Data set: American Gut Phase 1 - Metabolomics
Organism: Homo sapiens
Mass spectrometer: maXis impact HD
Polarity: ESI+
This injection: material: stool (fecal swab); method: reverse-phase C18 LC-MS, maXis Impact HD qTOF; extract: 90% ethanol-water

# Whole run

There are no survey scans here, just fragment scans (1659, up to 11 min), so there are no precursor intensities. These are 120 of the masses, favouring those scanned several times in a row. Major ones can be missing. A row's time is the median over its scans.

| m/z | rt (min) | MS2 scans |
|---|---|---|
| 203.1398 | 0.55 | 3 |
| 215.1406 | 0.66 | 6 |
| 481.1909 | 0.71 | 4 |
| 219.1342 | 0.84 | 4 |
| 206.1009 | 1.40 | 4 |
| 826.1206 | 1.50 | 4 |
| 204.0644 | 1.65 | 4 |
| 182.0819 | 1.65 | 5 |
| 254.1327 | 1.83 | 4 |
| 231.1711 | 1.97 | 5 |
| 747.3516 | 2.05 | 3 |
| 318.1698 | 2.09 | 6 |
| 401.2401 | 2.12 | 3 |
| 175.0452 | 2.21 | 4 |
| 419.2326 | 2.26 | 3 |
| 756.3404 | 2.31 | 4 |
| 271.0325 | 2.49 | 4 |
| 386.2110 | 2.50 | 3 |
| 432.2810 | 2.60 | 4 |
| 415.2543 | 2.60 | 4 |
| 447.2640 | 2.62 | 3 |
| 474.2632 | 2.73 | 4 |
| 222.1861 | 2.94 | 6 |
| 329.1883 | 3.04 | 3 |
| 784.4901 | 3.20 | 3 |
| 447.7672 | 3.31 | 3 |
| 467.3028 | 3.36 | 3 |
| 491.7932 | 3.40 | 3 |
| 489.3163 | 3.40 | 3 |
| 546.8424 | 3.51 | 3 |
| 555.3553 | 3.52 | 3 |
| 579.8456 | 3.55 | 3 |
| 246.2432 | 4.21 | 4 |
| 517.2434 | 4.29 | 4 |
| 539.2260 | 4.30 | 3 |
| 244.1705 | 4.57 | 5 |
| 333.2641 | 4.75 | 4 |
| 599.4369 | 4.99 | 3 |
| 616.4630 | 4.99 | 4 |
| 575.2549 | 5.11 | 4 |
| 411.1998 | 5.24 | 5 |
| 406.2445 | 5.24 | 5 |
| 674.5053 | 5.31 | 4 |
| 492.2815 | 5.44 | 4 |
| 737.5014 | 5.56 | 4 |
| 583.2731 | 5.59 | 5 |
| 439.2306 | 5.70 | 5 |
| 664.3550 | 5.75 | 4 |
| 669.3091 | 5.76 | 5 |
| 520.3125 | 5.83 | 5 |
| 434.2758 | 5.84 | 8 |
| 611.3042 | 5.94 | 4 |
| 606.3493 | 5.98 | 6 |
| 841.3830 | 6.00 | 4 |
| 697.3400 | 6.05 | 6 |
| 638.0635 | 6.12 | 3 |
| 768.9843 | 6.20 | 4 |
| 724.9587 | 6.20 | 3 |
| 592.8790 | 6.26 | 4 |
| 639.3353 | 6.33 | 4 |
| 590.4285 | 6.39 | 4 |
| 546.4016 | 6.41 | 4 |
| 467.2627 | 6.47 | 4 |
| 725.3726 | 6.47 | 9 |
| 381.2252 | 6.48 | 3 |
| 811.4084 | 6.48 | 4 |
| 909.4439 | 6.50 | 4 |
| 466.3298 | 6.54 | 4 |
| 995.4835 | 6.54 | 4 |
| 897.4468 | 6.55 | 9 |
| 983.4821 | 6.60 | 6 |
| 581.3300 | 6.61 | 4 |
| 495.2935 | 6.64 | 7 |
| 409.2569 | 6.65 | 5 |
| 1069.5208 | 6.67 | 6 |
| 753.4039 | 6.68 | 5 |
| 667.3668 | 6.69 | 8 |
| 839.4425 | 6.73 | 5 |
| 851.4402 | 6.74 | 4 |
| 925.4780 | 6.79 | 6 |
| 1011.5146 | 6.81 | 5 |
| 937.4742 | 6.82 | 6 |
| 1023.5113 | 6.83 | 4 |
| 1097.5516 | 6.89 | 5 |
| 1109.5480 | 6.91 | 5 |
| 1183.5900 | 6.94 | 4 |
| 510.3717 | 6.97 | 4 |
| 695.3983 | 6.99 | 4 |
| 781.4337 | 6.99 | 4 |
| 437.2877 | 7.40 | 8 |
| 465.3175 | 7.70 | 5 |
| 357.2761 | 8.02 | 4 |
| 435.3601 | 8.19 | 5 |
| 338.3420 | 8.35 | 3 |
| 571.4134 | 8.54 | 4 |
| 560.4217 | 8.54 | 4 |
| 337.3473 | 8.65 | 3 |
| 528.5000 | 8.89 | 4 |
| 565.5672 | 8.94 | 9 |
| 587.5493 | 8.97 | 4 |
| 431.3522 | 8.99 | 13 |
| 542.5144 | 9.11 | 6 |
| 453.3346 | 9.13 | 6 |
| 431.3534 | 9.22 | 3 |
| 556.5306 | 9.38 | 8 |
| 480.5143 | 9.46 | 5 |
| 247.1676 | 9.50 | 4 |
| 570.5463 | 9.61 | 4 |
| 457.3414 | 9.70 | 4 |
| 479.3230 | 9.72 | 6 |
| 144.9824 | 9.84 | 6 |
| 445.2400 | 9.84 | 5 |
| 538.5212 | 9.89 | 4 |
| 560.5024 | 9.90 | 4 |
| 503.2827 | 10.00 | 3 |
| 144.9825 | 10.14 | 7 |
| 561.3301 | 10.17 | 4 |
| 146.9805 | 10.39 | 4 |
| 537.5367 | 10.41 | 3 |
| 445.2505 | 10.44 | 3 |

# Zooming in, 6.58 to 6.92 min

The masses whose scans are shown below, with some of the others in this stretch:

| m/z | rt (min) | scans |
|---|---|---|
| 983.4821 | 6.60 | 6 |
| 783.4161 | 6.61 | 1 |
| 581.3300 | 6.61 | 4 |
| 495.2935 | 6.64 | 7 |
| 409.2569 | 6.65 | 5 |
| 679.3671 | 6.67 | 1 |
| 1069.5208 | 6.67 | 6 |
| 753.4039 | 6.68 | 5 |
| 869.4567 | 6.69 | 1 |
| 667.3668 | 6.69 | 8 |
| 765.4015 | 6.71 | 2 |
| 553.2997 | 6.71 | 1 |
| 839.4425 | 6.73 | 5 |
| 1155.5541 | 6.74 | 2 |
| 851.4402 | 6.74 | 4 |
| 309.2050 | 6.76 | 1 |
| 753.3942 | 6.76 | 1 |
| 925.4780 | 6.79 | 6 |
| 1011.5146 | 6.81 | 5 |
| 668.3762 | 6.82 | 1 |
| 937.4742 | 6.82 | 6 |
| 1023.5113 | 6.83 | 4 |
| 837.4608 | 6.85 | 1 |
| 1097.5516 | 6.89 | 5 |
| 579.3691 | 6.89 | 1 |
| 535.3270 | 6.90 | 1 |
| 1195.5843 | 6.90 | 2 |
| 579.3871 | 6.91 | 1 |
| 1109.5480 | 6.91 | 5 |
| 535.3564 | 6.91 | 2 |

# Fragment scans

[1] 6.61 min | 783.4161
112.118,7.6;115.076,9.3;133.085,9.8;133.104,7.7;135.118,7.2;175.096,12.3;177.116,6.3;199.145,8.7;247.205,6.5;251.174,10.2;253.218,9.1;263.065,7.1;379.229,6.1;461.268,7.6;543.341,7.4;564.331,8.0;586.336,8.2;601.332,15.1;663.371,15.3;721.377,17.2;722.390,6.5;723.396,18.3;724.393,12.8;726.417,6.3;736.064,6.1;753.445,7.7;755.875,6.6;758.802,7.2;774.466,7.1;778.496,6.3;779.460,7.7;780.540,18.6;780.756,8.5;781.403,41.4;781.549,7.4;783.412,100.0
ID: Neutral losses: C2H4O2 to 723.396. Fragments with one fitting formula: 115.076 C6H11O2+. Formula: undetermined. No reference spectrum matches.

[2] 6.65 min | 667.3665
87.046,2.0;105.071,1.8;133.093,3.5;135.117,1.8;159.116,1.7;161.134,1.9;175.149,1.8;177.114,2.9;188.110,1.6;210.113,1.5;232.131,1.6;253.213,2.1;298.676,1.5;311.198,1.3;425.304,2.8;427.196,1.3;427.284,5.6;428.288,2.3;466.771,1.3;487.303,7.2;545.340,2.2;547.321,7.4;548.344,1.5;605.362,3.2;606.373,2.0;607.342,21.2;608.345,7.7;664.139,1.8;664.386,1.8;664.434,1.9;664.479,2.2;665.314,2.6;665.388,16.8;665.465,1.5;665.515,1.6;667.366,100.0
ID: Neutral losses: C2H4O2 to 607.342, C6H12O6 to 487.303. Fragments with one fitting formula: 159.116 C12H15+, 135.117 C10H15+. Formula: undetermined. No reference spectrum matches.

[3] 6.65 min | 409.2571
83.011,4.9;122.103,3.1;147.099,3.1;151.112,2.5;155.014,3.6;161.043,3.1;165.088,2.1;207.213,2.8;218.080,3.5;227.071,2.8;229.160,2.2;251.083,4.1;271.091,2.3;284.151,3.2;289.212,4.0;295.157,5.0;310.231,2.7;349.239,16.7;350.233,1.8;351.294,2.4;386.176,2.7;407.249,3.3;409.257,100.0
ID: Best ion formula, uncertain: C21H38NaO6+. A better scan would help confirm this.

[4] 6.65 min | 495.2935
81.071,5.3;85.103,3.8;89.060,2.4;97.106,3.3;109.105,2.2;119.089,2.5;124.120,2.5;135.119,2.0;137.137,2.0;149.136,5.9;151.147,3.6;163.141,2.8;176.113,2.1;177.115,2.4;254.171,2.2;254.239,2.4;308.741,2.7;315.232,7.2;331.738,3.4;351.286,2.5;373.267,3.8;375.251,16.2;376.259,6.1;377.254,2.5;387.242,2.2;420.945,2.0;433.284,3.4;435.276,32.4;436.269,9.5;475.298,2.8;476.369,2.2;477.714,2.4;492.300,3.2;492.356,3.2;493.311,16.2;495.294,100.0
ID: Best ion formula, uncertain: C25H44NaO8+. A better scan would help confirm this.

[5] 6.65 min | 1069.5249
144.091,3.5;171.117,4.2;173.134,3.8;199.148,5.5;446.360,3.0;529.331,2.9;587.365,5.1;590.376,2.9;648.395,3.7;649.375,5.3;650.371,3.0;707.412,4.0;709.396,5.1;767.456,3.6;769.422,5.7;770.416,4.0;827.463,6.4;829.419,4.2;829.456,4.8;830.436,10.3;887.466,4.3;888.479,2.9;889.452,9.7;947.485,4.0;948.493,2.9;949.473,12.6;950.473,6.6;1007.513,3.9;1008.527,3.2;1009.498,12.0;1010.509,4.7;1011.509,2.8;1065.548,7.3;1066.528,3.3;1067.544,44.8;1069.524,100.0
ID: Best ion formula, uncertain: C51H82NaO22+. A better scan would help confirm this.
Peak assignments: m/z 171.117 C13H15+ | m/z 199.148 C15H19+ | m/z 707.412 C40H60NaO9+ | m/z 887.466 C44H71O18+ | m/z 889.452 C45H70NaO16+ | m/z 1007.513 C50H80NaO19+ (loss of CH2O3) | m/z 1069.524 precursor

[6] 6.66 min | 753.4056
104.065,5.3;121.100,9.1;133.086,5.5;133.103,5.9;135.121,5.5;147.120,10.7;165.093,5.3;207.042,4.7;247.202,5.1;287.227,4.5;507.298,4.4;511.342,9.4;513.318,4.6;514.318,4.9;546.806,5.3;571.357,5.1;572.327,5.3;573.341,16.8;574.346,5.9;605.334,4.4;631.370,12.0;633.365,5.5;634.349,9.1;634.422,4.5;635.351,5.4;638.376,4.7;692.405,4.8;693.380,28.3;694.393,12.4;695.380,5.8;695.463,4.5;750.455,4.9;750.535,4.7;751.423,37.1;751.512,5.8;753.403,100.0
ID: Neutral losses: C2H4O2 to 693.380, C6H12O6 to 573.341. Formula: undetermined. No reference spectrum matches.

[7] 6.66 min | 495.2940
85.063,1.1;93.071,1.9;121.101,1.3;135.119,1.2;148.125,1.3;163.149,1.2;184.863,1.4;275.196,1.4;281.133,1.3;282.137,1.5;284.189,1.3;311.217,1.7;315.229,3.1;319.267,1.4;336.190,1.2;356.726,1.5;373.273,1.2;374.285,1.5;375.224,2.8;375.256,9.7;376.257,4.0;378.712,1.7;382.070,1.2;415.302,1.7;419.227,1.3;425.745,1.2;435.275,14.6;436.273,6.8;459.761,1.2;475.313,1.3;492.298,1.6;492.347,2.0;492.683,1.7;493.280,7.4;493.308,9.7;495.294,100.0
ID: Best ion formula, uncertain: C25H44NaO8+. A better scan would help confirm this.

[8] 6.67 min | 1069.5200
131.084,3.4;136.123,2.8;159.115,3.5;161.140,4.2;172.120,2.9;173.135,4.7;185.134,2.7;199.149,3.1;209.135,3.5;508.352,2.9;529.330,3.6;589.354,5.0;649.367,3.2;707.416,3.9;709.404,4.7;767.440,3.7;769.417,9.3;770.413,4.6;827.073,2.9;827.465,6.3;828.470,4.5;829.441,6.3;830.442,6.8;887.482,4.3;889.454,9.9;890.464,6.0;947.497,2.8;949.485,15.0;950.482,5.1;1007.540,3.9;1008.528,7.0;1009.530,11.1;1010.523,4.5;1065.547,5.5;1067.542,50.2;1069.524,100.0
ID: Best ion formula, uncertain: C51H82NaO22+. A better scan would help confirm this.

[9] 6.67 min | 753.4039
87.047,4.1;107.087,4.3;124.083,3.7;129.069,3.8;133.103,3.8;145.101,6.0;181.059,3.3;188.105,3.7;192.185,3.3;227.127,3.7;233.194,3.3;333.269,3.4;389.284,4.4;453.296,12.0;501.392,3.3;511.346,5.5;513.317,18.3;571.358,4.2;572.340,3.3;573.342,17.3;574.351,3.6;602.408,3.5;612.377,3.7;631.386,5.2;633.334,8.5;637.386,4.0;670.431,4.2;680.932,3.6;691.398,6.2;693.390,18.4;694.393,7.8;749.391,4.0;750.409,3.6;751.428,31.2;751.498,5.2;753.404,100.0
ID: Neutral losses: C6H12O6 to 573.342. Fragments with one fitting formula: 145.101 C11H13+. Formula: undetermined. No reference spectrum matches.

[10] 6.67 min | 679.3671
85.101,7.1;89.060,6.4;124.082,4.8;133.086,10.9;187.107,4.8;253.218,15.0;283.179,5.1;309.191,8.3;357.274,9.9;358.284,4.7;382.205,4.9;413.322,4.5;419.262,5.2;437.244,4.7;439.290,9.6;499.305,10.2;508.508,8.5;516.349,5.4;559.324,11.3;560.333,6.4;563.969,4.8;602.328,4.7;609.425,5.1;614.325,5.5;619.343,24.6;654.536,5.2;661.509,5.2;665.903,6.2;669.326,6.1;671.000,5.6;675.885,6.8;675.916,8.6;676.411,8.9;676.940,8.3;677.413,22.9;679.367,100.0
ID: Neutral losses: C2H4O2 to 619.343, C6H12O6 to 499.305. Fragments with one fitting formula: 89.060 C4H9O2+, 85.101 C6H13+. Formula: undetermined. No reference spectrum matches.

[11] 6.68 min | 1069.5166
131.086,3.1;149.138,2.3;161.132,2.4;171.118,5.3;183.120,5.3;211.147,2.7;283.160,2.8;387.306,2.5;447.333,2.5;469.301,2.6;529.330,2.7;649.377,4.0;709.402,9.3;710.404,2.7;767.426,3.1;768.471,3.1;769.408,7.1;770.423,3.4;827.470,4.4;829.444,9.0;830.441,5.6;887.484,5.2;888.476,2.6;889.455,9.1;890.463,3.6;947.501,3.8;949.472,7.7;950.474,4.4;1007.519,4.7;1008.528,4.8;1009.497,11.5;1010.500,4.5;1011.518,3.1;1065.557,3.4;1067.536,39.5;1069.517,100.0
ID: Best ion formula, uncertain: C51H82NaO22+.
Peak assignments: m/z 131.086 C10H11+ | m/z 161.132 C12H17+ | m/z 211.147 C16H19+ | m/z 387.306 C29H39+ | m/z 447.333 C24H47O7+ | m/z 469.301 C22H45O10+ | m/z 709.402 C34H61O15+ | m/z 767.426 C33H67O19+ | m/z 829.444 C38H69O19+ | m/z 830.441 C43H67NaO14+• | m/z 889.455 C45H70NaO16+ | m/z 950.474 C45H74O21+• | m/z 1007.519 C50H80NaO19+ (loss of CH2O3) | m/z 1008.528 C50H81NaO19+• | m/z 1011.518 C51H79O20+ | m/z 1069.517 precursor

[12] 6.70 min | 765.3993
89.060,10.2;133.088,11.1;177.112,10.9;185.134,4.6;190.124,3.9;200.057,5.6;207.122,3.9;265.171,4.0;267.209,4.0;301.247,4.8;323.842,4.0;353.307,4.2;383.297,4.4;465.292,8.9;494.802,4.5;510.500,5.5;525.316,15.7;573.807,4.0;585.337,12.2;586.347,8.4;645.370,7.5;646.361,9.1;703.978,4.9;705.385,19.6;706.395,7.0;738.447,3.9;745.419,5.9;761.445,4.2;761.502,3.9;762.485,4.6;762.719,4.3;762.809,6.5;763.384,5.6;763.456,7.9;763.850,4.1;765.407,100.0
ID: Best ion formula, uncertain: C38H62NaO14+. A better scan would help confirm this.

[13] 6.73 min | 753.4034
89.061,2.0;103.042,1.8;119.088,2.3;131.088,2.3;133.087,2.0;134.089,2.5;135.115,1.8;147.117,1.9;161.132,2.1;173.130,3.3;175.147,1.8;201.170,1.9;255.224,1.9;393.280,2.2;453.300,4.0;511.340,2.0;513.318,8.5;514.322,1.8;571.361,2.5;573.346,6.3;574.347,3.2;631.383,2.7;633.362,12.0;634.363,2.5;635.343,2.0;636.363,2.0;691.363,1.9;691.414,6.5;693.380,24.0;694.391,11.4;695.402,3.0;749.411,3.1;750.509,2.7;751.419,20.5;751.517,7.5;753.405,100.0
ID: Neutral losses: C2H4O2 to 693.380. Fragments with one fitting formula: 161.132 C12H17+, 147.117 C11H15+. Formula: undetermined. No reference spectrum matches.

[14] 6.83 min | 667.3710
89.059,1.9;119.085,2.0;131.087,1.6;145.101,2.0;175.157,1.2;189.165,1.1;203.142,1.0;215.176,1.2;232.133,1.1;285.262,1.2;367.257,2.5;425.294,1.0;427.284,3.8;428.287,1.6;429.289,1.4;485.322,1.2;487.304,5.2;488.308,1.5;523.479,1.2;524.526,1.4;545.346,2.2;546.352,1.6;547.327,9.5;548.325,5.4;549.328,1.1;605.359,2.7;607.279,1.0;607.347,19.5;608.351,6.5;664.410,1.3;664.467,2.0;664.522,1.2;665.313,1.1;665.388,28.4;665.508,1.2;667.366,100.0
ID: Neutral losses: C2H4O2 to 607.347, C6H12O6 to 487.304. Fragments with one fitting formula: 145.101 C11H13+, 119.085 C9H11+, 89.059 C4H9O2+. Formula: undetermined. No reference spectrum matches.

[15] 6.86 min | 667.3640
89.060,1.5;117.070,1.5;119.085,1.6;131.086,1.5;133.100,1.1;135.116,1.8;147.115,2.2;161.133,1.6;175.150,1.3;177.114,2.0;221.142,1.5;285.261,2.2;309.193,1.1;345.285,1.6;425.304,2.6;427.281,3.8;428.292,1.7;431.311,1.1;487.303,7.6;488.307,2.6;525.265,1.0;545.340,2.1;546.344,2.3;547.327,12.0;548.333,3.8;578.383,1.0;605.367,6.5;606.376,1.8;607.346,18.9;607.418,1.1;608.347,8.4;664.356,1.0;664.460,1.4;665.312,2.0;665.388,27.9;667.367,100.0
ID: Neutral losses: C6H12O6 to 487.303. Fragments with one fitting formula: 161.133 C12H17+, 135.116 C10H15+, 131.086 C10H11+, 119.085 C9H11+, 117.070 C9H9+, 89.060 C4H9O2+. Formula: undetermined. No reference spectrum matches.

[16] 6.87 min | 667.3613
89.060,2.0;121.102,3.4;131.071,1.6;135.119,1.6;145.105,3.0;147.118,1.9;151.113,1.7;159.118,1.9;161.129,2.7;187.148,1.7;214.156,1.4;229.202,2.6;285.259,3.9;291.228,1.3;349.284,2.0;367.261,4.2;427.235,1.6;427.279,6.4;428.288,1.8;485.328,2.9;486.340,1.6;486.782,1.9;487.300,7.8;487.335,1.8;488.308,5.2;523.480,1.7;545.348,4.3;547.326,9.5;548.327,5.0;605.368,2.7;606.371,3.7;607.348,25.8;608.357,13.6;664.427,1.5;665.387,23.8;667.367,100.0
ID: Neutral losses: C6H12O6 to 487.300. Fragments with one fitting formula: 131.071 C6H11O3+, 89.060 C4H9O2+. Formula: undetermined. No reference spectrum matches.

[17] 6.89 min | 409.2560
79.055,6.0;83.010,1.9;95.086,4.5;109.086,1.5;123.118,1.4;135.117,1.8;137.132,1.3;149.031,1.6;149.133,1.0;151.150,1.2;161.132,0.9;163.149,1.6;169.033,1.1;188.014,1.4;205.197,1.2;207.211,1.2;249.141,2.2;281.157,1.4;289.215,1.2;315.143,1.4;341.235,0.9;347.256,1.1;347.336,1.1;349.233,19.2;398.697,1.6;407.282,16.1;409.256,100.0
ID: Best ion formula, uncertain: C21H38NaO6+. A better scan would help confirm this.
Peak assignments: m/z 79.055 C6H7+ | m/z 83.010 C2H4NaO2+ | m/z 95.086 C7H11+ | m/z 135.117 C10H15+ | m/z 137.132 C10H17+ | m/z 149.133 C11H17+ | m/z 161.132 C12H17+ | m/z 163.149 C12H19+ | m/z 207.211 C15H27+ | m/z 347.256 C20H36NaO3+ (loss of CH2O3) | m/z 349.233 C19H34NaO4+ (loss of C2H4O2) | m/z 409.256 precursor

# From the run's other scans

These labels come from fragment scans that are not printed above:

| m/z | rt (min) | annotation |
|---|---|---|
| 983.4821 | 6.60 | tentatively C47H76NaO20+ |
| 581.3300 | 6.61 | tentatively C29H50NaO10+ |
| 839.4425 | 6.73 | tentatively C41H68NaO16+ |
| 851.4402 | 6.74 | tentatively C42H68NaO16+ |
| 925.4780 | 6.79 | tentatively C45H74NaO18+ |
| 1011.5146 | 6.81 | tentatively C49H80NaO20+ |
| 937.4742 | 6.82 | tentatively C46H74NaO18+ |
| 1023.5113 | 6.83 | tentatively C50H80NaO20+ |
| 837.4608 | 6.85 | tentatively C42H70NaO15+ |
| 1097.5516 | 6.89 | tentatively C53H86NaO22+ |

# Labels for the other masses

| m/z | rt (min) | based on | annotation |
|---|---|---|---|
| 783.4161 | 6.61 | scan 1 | unassigned |
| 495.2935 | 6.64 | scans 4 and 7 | tentatively C25H44NaO8+ |
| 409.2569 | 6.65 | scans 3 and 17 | tentatively C21H38NaO6+ |
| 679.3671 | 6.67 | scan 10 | unassigned |
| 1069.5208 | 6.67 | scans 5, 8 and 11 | tentatively C51H82NaO22+ |
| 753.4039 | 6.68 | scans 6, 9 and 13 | unassigned |
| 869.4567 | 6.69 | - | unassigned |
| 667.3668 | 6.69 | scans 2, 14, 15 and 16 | unassigned |
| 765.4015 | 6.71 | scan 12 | tentatively C38H62NaO14+ |
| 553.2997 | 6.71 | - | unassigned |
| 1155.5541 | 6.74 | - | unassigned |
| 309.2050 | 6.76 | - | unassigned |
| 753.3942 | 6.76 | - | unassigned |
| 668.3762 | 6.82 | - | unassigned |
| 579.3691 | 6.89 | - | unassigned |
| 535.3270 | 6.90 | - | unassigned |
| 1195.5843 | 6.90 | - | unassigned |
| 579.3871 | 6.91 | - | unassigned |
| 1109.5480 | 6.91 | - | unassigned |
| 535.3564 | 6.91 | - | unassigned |